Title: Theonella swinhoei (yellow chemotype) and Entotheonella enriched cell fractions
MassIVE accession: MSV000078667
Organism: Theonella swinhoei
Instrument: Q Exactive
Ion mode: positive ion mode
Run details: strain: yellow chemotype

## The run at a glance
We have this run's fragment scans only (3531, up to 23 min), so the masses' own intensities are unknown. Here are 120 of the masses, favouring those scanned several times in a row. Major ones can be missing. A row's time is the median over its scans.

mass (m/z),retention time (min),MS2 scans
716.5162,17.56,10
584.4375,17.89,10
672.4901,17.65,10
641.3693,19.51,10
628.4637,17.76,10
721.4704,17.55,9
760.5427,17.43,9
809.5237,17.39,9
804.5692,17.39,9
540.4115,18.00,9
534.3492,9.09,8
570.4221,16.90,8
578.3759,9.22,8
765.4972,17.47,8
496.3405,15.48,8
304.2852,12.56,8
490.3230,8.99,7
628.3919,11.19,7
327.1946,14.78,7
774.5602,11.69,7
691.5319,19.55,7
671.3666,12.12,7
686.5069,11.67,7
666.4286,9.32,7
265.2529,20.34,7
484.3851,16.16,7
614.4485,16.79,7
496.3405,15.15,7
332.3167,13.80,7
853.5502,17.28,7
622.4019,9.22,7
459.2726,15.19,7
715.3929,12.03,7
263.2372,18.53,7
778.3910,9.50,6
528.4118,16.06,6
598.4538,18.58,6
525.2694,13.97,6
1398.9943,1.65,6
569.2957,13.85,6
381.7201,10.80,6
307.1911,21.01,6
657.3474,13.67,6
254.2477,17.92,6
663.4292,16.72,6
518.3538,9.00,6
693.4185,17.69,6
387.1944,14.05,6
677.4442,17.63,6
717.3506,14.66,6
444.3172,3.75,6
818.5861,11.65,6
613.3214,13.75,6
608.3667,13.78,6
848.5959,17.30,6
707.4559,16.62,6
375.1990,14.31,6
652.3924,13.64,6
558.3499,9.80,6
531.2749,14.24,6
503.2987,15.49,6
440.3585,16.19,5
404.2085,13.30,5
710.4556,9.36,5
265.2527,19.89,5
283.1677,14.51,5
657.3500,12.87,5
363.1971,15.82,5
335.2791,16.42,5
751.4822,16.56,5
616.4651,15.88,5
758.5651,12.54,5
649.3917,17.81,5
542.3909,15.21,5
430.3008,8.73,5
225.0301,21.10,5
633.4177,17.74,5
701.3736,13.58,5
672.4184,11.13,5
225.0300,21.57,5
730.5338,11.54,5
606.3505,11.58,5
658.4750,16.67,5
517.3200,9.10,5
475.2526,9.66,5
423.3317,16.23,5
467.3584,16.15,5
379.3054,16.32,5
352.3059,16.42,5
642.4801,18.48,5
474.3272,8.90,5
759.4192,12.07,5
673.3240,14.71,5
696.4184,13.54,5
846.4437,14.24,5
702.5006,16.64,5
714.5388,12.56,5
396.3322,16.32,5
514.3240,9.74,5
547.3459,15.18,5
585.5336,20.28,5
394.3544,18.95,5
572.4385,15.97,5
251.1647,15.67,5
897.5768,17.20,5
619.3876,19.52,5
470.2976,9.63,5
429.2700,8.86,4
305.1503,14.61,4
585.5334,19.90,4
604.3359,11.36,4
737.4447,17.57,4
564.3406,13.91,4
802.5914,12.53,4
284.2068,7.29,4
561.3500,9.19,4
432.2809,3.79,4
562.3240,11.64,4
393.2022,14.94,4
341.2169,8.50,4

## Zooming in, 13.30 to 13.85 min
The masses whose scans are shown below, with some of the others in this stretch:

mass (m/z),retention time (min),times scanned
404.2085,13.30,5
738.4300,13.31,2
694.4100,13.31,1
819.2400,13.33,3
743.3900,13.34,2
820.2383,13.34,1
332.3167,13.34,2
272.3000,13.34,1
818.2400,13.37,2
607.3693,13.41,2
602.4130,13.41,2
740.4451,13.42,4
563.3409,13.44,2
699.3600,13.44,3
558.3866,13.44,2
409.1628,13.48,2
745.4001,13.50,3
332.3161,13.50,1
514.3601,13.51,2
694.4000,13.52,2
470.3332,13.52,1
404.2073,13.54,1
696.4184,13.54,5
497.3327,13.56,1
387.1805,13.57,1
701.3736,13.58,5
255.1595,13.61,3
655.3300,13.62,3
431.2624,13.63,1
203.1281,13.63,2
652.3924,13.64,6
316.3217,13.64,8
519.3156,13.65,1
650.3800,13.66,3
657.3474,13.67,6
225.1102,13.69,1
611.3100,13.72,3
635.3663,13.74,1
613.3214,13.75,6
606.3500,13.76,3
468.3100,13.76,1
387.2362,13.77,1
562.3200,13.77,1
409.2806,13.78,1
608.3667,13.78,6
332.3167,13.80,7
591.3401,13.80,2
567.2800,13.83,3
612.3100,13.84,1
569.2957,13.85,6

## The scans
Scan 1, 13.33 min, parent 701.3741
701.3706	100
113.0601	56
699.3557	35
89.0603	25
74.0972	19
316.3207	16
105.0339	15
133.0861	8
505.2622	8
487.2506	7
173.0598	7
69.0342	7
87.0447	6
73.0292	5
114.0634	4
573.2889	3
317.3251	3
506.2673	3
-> Low-mass fragments fit 89.0603 C4H9O2+, 87.0447 C4H7O2+, 74.0972 C4H12N+, 73.0292 C3H5O2+, 69.0342 C4H5O+. Formula candidates: C30H57N2O16+, score 0.10.

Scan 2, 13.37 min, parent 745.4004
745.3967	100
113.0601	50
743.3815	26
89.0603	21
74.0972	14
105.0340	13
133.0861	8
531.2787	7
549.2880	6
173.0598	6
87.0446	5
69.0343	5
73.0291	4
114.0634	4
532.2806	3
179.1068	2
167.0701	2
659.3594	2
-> Low-mass fragments fit 89.0603 C4H9O2+, 87.0446 C4H7O2+, 74.0972 C4H12N+, 73.0291 C3H5O2+, 69.0343 C4H5O+.

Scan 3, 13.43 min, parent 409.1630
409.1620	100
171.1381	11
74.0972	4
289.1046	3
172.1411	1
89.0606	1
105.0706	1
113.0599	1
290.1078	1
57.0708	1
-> Ion C22H26NaO6+, likely [M+Na]+ of C22H26O6; structure open. Another ion of the same compound would help confirm this. Confidence 0.91.
Peaks: 57.0708 = C4H9+ | 105.0706 = C8H9+ | 113.0599 = C6H9O2+ | 171.1381 = C10H19O2+ | 289.1046 = C14H18NaO5+ | 409.1620 = C22H26NaO6+ precursor

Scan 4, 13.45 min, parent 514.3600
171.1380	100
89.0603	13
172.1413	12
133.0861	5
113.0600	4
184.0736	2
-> Tentatively CCCCCCCC(=O)OCCOCCOCCOCCOCCOCCOCCOCCO (C24H48O10, [M+NH4]+). Confidence 0.69. Class: Fatty Acyls.
Ranked candidates for C24H48O10 [M+NH4]+: CCCCCCCC(=O)OCCOCCOCCOCCOCCOCCOCCOCCO (0.69) | none of these (0.31)
Peaks: 89.0603 = C4H9O2+ | 171.1380 = C10H19O2+

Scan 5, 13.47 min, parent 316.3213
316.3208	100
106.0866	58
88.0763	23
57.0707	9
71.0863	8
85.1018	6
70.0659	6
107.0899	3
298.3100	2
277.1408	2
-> The ion is C19H42NO2+. Confidence 1.00.
Peaks: 57.0707 = C4H9+ | 71.0863 = C5H11+ | 85.1018 = C6H13+ | 316.3208 = C19H42NO2+ precursor

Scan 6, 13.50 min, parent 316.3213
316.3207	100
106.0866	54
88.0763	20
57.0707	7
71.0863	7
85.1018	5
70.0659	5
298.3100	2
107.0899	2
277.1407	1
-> The ion is C19H42NO2+. Confidence 1.00.
Peaks: 57.0707 = C4H9+ | 71.0863 = C5H11+ | 85.1018 = C6H13+ | 316.3207 = C19H42NO2+ precursor

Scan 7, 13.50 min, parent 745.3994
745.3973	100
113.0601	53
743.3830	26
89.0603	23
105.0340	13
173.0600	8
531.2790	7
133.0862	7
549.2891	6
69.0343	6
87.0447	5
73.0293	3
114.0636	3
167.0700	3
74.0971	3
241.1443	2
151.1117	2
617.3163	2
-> Low-mass fragments fit 89.0603 C4H9O2+, 87.0447 C4H7O2+, 73.0293 C3H5O2+, 69.0343 C4H5O+.

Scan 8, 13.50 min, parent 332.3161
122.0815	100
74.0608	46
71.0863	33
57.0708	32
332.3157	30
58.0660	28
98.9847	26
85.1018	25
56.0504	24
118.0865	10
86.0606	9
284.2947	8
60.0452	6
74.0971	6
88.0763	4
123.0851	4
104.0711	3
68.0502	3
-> The ion is C19H42NO3+. Confidence 0.95. Class: Organonitrogen compounds.
Peaks: 56.0504 = C3H6N+ | 57.0708 = C4H9+ | 58.0660 = C3H8N+ | 60.0452 = C2H6NO+ | 71.0863 = C5H11+ | 74.0608 = C3H8NO+ | 74.0971 = C4H12N+ | 85.1018 = C6H13+ | 86.0606 = C4H8NO+ | 88.0763 = C4H10NO+ | 118.0865 = C5H12NO2+ | 122.0815 = C4H12NO3+ | 284.2947 = C18H38NO+ (loss of CH4O2) | 332.3157 = C19H42NO3+ precursor

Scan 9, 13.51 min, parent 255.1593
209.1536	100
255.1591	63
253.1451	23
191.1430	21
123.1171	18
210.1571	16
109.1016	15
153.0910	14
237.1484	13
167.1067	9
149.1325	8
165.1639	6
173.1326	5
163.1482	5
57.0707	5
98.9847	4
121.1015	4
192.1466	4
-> Ion C14H23O4+, likely [M+H]+ of C14H22O4; structure open. Confidence 0.96.
Peaks: 57.0707 = C4H9+ | 109.1016 = C8H13+ | 121.1015 = C9H13+ | 123.1171 = C9H15+ | 149.1325 = C11H17+ | 153.0910 = C9H13O2+ | 163.1482 = C12H19+ (loss of C2H4O4) | 165.1639 = C12H21+ (loss of C2H2O4) | 167.1067 = C10H15O2+ (loss of C4H8O2) | 173.1326 = C13H17+ | 191.1430 = C13H19O+ (loss of CH2O2 + H2O) | 209.1536 = C13H21O2+ (loss of CH2O2) | 237.1484 = C14H21O3+ (loss of H2O) | 255.1591 = C14H23O4+ precursor

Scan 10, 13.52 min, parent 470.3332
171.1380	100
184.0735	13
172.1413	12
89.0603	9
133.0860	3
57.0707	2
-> Likely CCCCCCCC(=O)OCCOCCOCCOCCOCCOCCOCCO (C22H44O9, [M+NH4]+). Confidence 0.72. Class: Fatty Acyls.
Ranked candidates for C22H44O9 [M+NH4]+: CCCCCCCC(=O)OCCOCCOCCOCCOCCOCCOCCO (0.72) | none of these (0.28)
Peaks: 89.0603 = C4H9O2+ from *CCOCCO | 171.1380 = C10H19O2+ from *CCOC(=O)CCCCCCC

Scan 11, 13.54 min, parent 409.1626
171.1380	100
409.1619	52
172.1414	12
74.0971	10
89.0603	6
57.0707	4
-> Ion C22H26NaO6+, likely [M+Na]+ of C22H26O6; structure open. Another ion of the same compound would help confirm this. Confidence 0.91.
Peaks: 171.1380 = C10H19O2+ | 409.1619 = C22H26NaO6+ precursor

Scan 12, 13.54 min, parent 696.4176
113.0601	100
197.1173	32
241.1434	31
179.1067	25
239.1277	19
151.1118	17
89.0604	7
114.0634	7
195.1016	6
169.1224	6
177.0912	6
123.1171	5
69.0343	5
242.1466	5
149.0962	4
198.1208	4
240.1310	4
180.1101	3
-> Low-mass fragments fit 123.1171 C9H15+, 89.0604 C4H9O2+.

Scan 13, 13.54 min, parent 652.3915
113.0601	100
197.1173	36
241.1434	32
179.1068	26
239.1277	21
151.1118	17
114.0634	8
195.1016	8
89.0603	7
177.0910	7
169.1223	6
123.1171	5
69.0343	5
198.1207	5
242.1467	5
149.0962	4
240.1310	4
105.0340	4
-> Low-mass fragments fit 123.1171 C9H15+, 89.0603 C4H9O2+, 69.0343 C4H5O+.

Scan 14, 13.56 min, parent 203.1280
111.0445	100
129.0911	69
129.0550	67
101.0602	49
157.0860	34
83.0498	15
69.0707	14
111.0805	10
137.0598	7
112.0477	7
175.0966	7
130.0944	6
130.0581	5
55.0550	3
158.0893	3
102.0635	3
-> Tentatively Diethyl adipate, CCOC(=O)CCCCC(=O)OCC (C10H18O4, [M+H]+). Confidence 0.58. Class: Fatty Acyls.
Ranked candidates for C10H18O4 [M+H]+: Diethyl adipate, CCOC(=O)CCCCC(=O)OCC (0.58) | none of these (0.42)
Peaks: 69.0707 = C5H9+ | 83.0498 = C5H7O+ | 101.0602 = C5H9O2+ | 111.0445 = C6H7O2+ | 111.0805 = C7H11O+ (loss of C3H8O3) | 129.0550 = C6H9O3+ (loss of C4H10O) | 129.0911 = C7H13O2+ (loss of C3H6O2) | 137.0598 = C8H9O2+ | 157.0860 = C8H13O3+ (loss of C2H6O) | 175.0966 = C8H15O4+ (loss of C2H4)

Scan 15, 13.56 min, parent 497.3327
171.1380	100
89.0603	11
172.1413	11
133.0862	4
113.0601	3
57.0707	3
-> Elutes with scan 4, and the two masses fit one molecule, C24H48O10, as [M+NH4]+ there and [M+H]+ here. That would make the ion C24H49O10+.
Peaks: 89.0603 = C4H9O2+ | 171.1380 = C10H19O2+

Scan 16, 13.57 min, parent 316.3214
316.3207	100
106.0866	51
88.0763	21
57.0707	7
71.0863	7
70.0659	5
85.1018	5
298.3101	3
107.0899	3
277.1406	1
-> The ion is C19H42NO2+. Confidence 1.00.
Peaks: 57.0707 = C4H9+ | 71.0863 = C5H11+ | 85.1018 = C6H13+ | 316.3207 = C19H42NO2+ precursor

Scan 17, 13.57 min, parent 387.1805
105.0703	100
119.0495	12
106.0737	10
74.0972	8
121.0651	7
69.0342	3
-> Tentatively Cc1ccc(C2OC3COC(c4ccc(C)cc4)OC3C(C(O)CO)O2)cc1 or a related isomer (C22H26O6, [M+H]+). Confidence 0.51.
Ranked candidates for C22H26O6 [M+H]+: Cc1ccc(C2OC3COC(c4ccc(C)cc4)OC3C(C(O)CO)O2)cc1 (0.32) | Cc1ccc(C2OCC(C3OC(c4ccc(C)cc4)OC3C(O)CO)O2)cc1 (0.05) | Cc1ccc(C2OCC(C(O)C(O)C3COC(c4ccc(C)cc4)O3)O2)cc1 (0.04) | none of these (0.59)
Peaks: 105.0703 = C8H9+ | 119.0495 = C8H7O+ | 121.0651 = C8H9O+

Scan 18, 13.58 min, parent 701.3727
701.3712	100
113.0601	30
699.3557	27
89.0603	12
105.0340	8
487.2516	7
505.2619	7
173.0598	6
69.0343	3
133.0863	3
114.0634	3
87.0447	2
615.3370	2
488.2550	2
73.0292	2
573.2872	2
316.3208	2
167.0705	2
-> Low-mass fragments fit 89.0603 C4H9O2+, 87.0447 C4H7O2+, 73.0292 C3H5O2+, 69.0343 C4H5O+. Formula candidates: C30H57N2O16+, score 0.14.

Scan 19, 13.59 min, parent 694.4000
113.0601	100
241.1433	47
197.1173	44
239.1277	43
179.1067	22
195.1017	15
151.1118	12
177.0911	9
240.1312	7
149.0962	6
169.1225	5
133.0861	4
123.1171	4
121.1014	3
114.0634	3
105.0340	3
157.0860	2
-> Formula candidates: C33H60NO14+, score 0.46.

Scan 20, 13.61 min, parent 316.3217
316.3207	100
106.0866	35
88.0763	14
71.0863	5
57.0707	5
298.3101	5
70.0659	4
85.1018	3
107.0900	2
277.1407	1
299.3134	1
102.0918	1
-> The ion is C19H42NO2+. Confidence 1.00.
Peaks: 57.0707 = C4H9+ | 71.0863 = C5H11+ | 85.1018 = C6H13+ | 316.3207 = C19H42NO2+ precursor

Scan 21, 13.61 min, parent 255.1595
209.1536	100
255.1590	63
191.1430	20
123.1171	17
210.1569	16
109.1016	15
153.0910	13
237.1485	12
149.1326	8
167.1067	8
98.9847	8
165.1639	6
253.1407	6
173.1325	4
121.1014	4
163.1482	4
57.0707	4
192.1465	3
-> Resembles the [M+H]+ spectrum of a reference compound (CC(C(=O)O)=C1CCC2(C)CCC(O)C(C)C2C1=O, m/z 267.1591); the precursor differs by -C. Ion C14H23O4+, neutral C14H22O4. The scaffold is a hypothesis.
Peaks: 57.0707 = C4H9+ | 109.1016 = C8H13+ | 121.1014 = C9H13+ | 123.1171 = C9H15+ | 149.1326 = C11H17+ | 163.1482 = C12H19+ (loss of C2H4O4) | 173.1325 = C13H17+ | 191.1430 = C13H19O+ (loss of CH2O2 + H2O) | 209.1536 = C13H21O2+ (loss of CH2O2) | 237.1485 = C14H21O3+ (loss of H2O) | 255.1590 = C14H23O4+ precursor

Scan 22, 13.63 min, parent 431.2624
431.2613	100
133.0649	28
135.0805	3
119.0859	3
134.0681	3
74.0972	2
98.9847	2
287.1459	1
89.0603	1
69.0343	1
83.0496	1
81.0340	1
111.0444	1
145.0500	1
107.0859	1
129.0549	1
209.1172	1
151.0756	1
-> Low-mass fragments fit 119.0859 C9H11+, 74.0972 C4H12N+.

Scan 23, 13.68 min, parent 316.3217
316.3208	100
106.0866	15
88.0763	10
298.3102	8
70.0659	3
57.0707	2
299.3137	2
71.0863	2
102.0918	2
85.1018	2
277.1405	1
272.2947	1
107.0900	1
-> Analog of Lauryldiethanolamine (CCCCCCCCCCCCN(CCO)CCO); mass difference +42.0470, +C3H6. So [M+H]+ of C19H41NO2. The formula is firmer than the structure.
Peaks: 57.0707 = C4H9+ | 70.0659 = C4H8N+ | 71.0863 = C5H11+ | 85.1018 = C6H13+ | 88.0763 = C4H10NO+ | 102.0918 = C5H12NO+ | 106.0866 = C4H12NO2+ | 272.2947 = C17H38NO+ (loss of C2H4O) | 298.3102 = C19H40NO+ (loss of H2O) | 316.3208 = C19H42NO2+ precursor

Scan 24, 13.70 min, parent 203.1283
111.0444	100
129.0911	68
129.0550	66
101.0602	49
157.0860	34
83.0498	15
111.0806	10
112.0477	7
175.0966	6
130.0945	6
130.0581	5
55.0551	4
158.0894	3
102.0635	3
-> Tentatively Diethyl adipate, CCOC(=O)CCCCC(=O)OCC (C10H18O4, [M+H]+). Confidence 0.58. Class: Fatty Acyls.
Ranked candidates for C10H18O4 [M+H]+: Diethyl adipate, CCOC(=O)CCCCC(=O)OCC (0.58) | none of these (0.42)
Peaks: 83.0498 = C5H7O+ | 101.0602 = C5H9O2+ | 111.0444 = C6H7O2+ | 111.0806 = C7H11O+ (loss of C3H8O3) | 129.0550 = C6H9O3+ (loss of C4H10O) | 129.0911 = C7H13O2+ (loss of C3H6O2) | 157.0860 = C8H13O3+ (loss of C2H6O) | 175.0966 = C8H15O4+ (loss of C2H4)

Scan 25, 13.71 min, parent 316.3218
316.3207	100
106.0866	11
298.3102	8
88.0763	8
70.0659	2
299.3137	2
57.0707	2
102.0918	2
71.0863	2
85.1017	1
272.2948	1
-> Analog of Lauryldiethanolamine (CCCCCCCCCCCCN(CCO)CCO); mass difference +42.0470, +C3H6. That gives C19H41NO2 ([M+H]+). The formula is firmer than the structure.
Peaks: 57.0707 = C4H9+ | 70.0659 = C4H8N+ | 71.0863 = C5H11+ | 85.1017 = C6H13+ | 88.0763 = C4H10NO+ | 102.0918 = C5H12NO+ | 106.0866 = C4H12NO2+ | 272.2948 = C17H38NO+ (loss of C2H4O) | 298.3102 = C19H40NO+ (loss of H2O) | 316.3207 = C19H42NO2+ precursor

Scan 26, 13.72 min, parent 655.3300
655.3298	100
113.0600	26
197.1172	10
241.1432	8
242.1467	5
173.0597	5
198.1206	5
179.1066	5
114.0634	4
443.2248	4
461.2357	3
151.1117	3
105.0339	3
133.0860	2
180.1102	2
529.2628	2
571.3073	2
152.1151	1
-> Ion C31H52NaO13+, likely [M+Na]+ of C31H52O13; structure open. A better scan would help confirm this. Confidence 0.73.
Peaks: 105.0339 = C7H5O+ | 113.0600 = C6H9O2+ | 151.1117 = C10H15O+ | 173.0597 = C11H9O2+ | 179.1066 = C11H15O2+ | 197.1172 = C11H17O3+ | 443.2248 = C20H36NaO9+ | 461.2357 = C20H38NaO10+ | 529.2628 = C24H42NaO11+ | 655.3298 = C31H52NaO13+ precursor

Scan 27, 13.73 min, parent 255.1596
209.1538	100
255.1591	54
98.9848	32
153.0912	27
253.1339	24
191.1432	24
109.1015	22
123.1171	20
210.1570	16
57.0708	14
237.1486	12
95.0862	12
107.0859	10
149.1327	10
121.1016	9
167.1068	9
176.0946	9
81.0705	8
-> Ion C14H23O4+, likely [M+H]+ of C14H22O4; structure open. Confidence 0.95.
Peaks: 57.0708 = C4H9+ | 81.0705 = C6H9+ | 95.0862 = C7H11+ | 107.0859 = C8H11+ | 109.1015 = C8H13+ | 121.1016 = C9H13+ | 123.1171 = C9H15+ | 149.1327 = C11H17+ | 153.0912 = C9H13O2+ | 167.1068 = C10H15O2+ (loss of C4H8O2) | 191.1432 = C13H19O+ (loss of CH2O2 + H2O) | 209.1538 = C13H21O2+ (loss of CH2O2) | 237.1486 = C14H21O3+ (loss of H2O) | 255.1591 = C14H23O4+ precursor

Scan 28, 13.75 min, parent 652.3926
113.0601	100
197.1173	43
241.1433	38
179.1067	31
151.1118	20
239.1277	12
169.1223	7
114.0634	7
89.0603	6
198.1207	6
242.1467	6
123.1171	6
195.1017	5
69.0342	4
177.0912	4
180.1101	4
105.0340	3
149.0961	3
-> Low-mass fragments fit 123.1171 C9H15+, 89.0603 C4H9O2+.

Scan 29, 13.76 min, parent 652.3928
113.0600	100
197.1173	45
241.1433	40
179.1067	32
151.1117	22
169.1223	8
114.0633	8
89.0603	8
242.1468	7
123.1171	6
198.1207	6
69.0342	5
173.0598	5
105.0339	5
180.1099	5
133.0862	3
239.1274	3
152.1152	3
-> Low-mass fragments fit 123.1171 C9H15+, 89.0603 C4H9O2+.

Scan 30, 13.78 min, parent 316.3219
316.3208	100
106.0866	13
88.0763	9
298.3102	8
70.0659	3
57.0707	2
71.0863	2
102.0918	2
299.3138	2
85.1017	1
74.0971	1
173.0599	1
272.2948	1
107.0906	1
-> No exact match. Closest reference: Lauryldiethanolamine, CCCCCCCCCCCCN(CCO)CCO ([M+H]+ 274.2741), shifted by +42.0470 (+C3H6). Ion C19H42NO2+, neutral C19H41NO2. Treat the relationship as a lead only.
Peaks: 57.0707 = C4H9+ | 70.0659 = C4H8N+ | 71.0863 = C5H11+ | 85.1017 = C6H13+ | 88.0763 = C4H10NO+ | 102.0918 = C5H12NO+ | 106.0866 = C4H12NO2+ | 272.2948 = C17H38NO+ (loss of C2H4O) | 298.3102 = C19H40NO+ (loss of H2O) | 316.3208 = C19H42NO2+ precursor

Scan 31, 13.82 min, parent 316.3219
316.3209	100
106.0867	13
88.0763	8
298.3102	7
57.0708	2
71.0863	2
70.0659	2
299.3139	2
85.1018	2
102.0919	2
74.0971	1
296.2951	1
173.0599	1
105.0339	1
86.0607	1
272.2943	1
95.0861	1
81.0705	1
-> The ion is C19H42NO2+. Confidence 1.00.
Peaks: 57.0708 = C4H9+ | 71.0863 = C5H11+ | 81.0705 = C6H9+ | 85.1018 = C6H13+ | 95.0861 = C7H11+ | 298.3102 = C19H40NO+ (loss of H2O) | 316.3209 = C19H42NO2+ precursor

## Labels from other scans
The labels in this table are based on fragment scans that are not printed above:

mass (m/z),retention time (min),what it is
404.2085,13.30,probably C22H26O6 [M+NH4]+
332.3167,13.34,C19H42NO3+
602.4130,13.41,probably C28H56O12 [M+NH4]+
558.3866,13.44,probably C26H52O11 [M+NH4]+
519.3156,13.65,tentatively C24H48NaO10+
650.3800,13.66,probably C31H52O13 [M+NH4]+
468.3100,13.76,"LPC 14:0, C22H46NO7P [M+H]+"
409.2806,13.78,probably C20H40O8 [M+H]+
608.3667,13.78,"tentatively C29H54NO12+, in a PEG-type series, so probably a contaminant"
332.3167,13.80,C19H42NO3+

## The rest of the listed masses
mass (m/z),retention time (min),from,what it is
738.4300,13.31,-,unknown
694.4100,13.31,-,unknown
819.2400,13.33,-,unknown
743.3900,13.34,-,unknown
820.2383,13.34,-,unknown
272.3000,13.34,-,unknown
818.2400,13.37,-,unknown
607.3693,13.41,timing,probably [M+Na]+ of the molecule that gives 602.4130 (C28H56O12)
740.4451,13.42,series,"probably a PEG-type polymer or detergent, one of a series 44.026 Da apart in neutral mass"
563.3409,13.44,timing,probably [M+Na]+ of the molecule that gives 558.3866 (C26H52O11)
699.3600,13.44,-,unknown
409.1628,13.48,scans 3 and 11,probably C22H26O6 [M+Na]+
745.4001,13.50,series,"probably a PEG-type polymer or detergent, one of a series 44.026 Da apart in neutral mass"
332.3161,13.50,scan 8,C19H42NO3+
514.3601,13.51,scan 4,"tentatively CCCCCCCC(=O)OCCOCCOCCOCCOCCOCCOCCOCCO, C24H48O10 [M+NH4]+, usually a lab contaminant"
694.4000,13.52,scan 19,unknown
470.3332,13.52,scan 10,"likely CCCCCCCC(=O)OCCOCCOCCOCCOCCOCCOCCO, C22H44O9 [M+NH4]+, usually a lab contaminant"
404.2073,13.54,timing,probably [M+NH4]+ of the molecule that gives 387.1805 (C22H26O6)
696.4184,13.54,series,"probably a PEG-type polymer or detergent, one of a series 44.026 Da apart in neutral mass"
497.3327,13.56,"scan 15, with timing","probably [M+H]+ of the molecule that gives 514.3601 (tentatively CCCCCCCC(=O)OCCOCCOCCOCCOCCOCCOCCOCCO), usually a lab contaminant"
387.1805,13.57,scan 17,"tentatively Cc1ccc(C2OC3COC(c4ccc(C)cc4)OC3C(C(O)CO)O2)cc1 or an isomer, C22H26O6 [M+H]+"
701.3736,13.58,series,"probably a PEG-type polymer or detergent, one of a series 44.026 Da apart in neutral mass"
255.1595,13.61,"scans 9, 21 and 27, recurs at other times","probably C14H22O4 [M+H]+ (perhaps background, or a peak's tail)"
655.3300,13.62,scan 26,probably C31H52O13 [M+Na]+
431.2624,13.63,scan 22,unknown
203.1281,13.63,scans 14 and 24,"tentatively Diethyl adipate, C10H18O4 [M+H]+, usually a lab contaminant"
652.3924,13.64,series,"probably a PEG-type polymer or detergent, one of a series 44.026 Da apart in neutral mass"
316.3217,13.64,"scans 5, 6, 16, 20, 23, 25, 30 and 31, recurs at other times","probably C19H41NO2 [M+H]+ (perhaps background, or a peak's tail)"
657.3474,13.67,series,"probably a PEG-type polymer or detergent, one of a series 44.026 Da apart in neutral mass"
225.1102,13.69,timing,"probably [M+Na]+ of the molecule that gives 203.1281 (tentatively Diethyl adipate), usually a lab contaminant"
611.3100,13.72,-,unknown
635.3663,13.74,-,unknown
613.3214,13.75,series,"probably a PEG-type polymer or detergent, one of a series 44.026 Da apart in neutral mass"
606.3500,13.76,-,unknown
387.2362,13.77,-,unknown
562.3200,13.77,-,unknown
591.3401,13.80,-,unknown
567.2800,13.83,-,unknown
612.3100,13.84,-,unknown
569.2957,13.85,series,"probably a PEG-type polymer or detergent, one of a series 44.026 Da apart in neutral mass"

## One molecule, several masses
- At 13.41 min, 2 masses probably come from one molecule, C28H56O12: 602.4130 [M+NH4]+ and 607.3693 [M+Na]+.
- At 13.44 min, 2 masses probably come from one molecule, C26H52O11: 558.3866 [M+NH4]+ and 563.3409 [M+Na]+.
- At 13.51 min, 2 masses probably come from one molecule, tentatively CCCCCCCC(=O)OCCOCCOCCOCCOCCOCCOCCOCCO (C24H48O10), usually a lab contaminant: 514.3601 [M+NH4]+ and 497.3327 [M+H]+.
- At 13.57 min, 2 masses probably come from one molecule, tentatively Cc1ccc(C2OC3COC(c4ccc(C)cc4)OC3C(C(O)CO)O2)cc1 or an isomer (C22H26O6): 387.1805 [M+H]+ and 404.2073 [M+NH4]+.
- At 13.63 min, 2 masses probably come from one molecule, tentatively Diethyl adipate (C10H18O4), usually a lab contaminant: 203.1281 [M+H]+ and 225.1102 [M+Na]+.